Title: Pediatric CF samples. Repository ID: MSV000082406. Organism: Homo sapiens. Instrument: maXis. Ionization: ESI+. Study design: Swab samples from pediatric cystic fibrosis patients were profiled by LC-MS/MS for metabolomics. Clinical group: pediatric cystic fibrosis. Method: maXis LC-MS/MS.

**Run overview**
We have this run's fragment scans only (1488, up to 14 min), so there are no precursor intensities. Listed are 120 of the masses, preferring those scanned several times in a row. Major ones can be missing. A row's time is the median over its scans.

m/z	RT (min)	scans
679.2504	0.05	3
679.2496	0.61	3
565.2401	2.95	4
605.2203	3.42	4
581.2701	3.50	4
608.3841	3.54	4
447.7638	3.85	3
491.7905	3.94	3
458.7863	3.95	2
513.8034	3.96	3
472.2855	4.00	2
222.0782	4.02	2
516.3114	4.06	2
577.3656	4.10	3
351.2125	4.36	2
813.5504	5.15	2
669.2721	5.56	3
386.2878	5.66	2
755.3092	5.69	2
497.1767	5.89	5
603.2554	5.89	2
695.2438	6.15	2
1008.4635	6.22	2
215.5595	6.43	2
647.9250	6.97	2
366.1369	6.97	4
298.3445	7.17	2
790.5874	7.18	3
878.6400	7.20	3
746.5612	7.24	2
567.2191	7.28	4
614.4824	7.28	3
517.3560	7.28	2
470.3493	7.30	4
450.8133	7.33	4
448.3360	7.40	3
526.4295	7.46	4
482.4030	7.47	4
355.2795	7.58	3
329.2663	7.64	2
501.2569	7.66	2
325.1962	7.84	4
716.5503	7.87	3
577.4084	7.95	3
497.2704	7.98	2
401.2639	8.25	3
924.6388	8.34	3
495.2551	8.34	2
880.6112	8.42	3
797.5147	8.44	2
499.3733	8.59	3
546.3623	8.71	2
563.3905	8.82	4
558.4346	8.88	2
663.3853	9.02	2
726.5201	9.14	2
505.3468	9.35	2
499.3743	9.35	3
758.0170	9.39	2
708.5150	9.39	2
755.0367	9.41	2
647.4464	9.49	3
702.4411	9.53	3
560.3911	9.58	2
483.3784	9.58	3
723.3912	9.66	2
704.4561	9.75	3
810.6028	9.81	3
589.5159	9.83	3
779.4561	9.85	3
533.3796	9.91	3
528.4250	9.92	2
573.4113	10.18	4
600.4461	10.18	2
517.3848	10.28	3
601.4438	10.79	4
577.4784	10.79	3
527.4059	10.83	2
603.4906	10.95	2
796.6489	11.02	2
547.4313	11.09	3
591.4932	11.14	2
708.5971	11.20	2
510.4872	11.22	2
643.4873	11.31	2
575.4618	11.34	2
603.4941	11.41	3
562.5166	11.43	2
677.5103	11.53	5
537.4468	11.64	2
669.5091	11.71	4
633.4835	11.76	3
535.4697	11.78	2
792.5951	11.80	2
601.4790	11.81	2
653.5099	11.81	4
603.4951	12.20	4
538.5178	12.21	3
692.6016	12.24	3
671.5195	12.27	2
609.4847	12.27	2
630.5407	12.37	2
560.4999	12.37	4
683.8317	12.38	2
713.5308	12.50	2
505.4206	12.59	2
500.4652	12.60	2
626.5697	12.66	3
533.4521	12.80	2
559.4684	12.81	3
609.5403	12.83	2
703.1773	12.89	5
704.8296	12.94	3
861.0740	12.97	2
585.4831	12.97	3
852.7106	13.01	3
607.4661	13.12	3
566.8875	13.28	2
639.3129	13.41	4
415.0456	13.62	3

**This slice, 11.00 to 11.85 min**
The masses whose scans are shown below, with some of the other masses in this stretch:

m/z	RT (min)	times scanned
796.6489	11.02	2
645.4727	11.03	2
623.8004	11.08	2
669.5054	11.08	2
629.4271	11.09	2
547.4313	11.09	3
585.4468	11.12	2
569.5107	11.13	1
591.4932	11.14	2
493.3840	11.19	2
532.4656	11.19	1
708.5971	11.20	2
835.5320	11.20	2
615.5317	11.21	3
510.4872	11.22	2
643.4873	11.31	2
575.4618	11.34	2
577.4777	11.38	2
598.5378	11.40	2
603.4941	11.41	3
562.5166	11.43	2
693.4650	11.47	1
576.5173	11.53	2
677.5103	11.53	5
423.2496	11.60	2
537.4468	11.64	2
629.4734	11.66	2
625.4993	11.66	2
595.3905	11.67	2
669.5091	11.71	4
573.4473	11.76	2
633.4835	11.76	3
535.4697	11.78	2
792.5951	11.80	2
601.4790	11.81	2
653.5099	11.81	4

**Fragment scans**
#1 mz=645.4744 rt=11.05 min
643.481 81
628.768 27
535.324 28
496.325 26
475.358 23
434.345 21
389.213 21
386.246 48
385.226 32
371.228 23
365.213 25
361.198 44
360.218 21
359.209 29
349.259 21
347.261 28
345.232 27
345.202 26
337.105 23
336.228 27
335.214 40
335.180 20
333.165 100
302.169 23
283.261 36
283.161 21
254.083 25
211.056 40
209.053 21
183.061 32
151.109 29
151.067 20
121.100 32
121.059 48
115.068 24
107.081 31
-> Fragments with one fitting formula: 121.100 C9H13+, 107.081 C3H11N2O2+.

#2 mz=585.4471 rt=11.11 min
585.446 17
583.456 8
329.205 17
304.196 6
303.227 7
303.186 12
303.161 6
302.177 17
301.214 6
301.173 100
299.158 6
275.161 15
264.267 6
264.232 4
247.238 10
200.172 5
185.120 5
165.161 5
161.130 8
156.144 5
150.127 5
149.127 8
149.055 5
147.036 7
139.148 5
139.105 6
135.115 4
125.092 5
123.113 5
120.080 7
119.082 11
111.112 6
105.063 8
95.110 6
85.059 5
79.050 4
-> Tentative composition C37H61O5+. This scan alone may not settle the call. Much of the strong signal is not assigned to this ion.

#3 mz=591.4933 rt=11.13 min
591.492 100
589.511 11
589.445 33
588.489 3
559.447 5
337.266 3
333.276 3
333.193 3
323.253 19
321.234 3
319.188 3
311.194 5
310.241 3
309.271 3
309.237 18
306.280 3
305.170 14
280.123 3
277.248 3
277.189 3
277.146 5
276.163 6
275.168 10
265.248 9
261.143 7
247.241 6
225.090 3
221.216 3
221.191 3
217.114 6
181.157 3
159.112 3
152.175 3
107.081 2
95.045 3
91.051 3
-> Fragments with one fitting formula: 159.112 C7H15N2O2+, 107.081 C3H11N2O2+.

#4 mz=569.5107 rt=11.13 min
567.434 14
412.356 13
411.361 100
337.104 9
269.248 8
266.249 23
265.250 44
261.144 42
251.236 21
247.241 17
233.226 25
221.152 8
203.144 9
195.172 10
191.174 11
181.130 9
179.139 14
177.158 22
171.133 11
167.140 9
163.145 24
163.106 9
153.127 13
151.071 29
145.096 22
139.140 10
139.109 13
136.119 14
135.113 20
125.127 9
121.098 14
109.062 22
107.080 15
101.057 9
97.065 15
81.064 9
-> Fragments with one fitting formula: 145.096 C6H13N2O2+, 107.080 C3H11N2O2+, 97.065 C6H9O+.

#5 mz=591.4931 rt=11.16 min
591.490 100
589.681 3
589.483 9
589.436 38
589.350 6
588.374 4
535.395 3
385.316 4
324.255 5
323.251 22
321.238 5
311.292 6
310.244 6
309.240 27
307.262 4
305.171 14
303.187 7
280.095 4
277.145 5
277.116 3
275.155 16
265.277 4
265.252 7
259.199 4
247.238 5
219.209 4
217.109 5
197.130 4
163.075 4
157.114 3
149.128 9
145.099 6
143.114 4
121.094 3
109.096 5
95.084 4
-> Fragments with one fitting formula: 149.128 C6H17N2O2+.

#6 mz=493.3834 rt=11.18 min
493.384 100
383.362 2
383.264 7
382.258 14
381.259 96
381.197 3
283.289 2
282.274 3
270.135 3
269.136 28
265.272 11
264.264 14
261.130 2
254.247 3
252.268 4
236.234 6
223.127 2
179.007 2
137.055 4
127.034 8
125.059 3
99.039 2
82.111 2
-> C28H54NaO5+; most likely C28H54O5 as [M+Na]+. No structure assigned. This scan alone may not settle the call. (p = 0.84).
Peak assignments:
- 493.384 precursor
- 381.259 C20H38NaO5+ (C8H16 lost)
- 269.136 C12H22NaO5+

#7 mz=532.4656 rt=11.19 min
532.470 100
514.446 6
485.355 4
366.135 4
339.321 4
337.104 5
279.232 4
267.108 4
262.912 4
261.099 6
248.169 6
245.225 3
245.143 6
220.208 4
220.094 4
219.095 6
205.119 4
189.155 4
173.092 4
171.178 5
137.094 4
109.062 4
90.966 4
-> Tentative composition C32H63NNaO3+. Another ion of the same compound would help confirm this.

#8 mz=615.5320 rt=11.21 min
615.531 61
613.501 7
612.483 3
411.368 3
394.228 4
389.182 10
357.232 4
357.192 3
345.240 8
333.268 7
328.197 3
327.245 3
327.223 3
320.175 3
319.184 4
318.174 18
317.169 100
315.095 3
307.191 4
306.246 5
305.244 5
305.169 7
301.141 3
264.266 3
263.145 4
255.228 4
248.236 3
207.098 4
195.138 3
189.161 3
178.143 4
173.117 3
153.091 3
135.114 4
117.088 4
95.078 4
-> Tentative composition C38H72NaO4+. This scan alone may not settle the call. Much of the strong signal is not assigned to this ion.

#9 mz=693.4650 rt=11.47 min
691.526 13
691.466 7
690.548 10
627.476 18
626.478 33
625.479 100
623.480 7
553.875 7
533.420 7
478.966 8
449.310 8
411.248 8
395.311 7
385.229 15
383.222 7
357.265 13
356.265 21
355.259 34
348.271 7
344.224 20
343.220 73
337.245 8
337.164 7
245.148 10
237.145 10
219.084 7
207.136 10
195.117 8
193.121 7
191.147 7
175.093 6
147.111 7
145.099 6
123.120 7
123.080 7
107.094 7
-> Fragments with one fitting formula: 123.080 C8H11O+.

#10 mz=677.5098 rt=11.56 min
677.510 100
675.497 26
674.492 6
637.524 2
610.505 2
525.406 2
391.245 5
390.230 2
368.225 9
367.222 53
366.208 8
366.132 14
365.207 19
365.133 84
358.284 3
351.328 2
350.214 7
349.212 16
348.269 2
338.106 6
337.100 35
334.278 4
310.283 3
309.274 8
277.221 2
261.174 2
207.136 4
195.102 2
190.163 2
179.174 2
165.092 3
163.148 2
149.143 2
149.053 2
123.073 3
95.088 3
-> Tentative composition C37H74O8P+.

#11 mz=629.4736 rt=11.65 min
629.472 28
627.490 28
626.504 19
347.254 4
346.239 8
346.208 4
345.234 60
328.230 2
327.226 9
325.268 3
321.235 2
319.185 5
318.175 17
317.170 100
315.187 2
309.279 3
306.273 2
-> Tentative composition C39H65O6+. This scan alone may not settle the call. Much of the strong signal is not assigned to this ion.

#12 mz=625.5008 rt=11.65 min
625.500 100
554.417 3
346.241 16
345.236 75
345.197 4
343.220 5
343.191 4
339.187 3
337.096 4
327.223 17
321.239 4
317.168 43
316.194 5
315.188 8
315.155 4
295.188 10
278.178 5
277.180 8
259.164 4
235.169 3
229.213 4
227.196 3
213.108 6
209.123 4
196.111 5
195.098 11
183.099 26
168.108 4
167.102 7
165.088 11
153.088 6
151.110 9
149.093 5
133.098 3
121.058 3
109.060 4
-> Tentative composition C35H70NaO7+. Another ion of the same compound would help confirm this.

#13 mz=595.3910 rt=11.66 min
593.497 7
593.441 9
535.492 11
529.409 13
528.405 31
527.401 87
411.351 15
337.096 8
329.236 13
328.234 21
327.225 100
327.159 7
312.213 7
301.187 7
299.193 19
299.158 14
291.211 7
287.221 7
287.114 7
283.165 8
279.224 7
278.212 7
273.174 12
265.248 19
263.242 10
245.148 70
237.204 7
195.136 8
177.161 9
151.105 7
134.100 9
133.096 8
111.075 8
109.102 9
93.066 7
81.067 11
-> Fragments with one fitting formula: 133.096 C5H13N2O2+.

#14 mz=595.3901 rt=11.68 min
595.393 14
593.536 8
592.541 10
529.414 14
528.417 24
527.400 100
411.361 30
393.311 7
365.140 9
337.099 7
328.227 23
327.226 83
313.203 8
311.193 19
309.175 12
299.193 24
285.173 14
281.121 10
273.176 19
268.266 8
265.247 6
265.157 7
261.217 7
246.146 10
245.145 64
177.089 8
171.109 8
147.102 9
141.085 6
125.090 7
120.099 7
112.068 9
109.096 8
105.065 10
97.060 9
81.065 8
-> Fragments with one fitting formula: 147.102 C7H15O3+, 105.065 C3H9N2O2+.

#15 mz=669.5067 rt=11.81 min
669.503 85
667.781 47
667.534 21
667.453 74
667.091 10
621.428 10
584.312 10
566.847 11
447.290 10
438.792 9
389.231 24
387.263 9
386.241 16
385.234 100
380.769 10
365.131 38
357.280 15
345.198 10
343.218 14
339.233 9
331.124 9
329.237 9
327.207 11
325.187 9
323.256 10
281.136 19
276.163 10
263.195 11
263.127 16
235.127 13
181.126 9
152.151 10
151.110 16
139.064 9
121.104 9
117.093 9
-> Tentative composition C42H69O6+. This scan alone may not settle the call.

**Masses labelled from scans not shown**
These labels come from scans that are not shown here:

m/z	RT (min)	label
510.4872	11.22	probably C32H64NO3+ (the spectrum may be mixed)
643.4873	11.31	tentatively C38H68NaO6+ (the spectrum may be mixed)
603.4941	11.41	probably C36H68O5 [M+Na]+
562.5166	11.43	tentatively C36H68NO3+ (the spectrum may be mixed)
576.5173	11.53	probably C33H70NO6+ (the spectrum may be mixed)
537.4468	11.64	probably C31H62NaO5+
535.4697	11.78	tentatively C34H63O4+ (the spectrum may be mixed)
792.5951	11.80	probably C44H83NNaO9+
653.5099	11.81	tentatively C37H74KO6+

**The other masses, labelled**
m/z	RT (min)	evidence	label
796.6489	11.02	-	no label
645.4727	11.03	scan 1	no label
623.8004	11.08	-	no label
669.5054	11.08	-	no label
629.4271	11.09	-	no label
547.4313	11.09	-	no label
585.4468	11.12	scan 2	tentatively C37H61O5+ (the spectrum may be mixed)
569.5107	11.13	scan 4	no label
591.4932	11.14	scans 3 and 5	no label
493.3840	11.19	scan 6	probably C28H54O5 [M+Na]+
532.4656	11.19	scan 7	tentatively C32H63NNaO3+
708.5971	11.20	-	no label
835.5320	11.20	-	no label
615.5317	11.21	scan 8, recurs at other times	tentatively C38H72NaO4+ (the spectrum may be mixed) (perhaps background, or a peak's tail)
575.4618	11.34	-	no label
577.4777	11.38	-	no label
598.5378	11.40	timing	probably [M+NH4]+ of the molecule that gives 603.4941 (C36H68O5)
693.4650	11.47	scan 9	no label
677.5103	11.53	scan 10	tentatively C37H74O8P+
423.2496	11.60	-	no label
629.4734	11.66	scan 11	tentatively C39H65O6+ (the spectrum may be mixed)
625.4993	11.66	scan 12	tentatively C35H70NaO7+
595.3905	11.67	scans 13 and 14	no label
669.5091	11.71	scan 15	tentatively C42H69O6+
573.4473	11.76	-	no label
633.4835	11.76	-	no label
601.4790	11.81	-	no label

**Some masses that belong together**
- At 11.41 min, 2 masses probably come from one molecule, C36H68O5: 603.4941 [M+Na]+ and 598.5378 [M+NH4]+.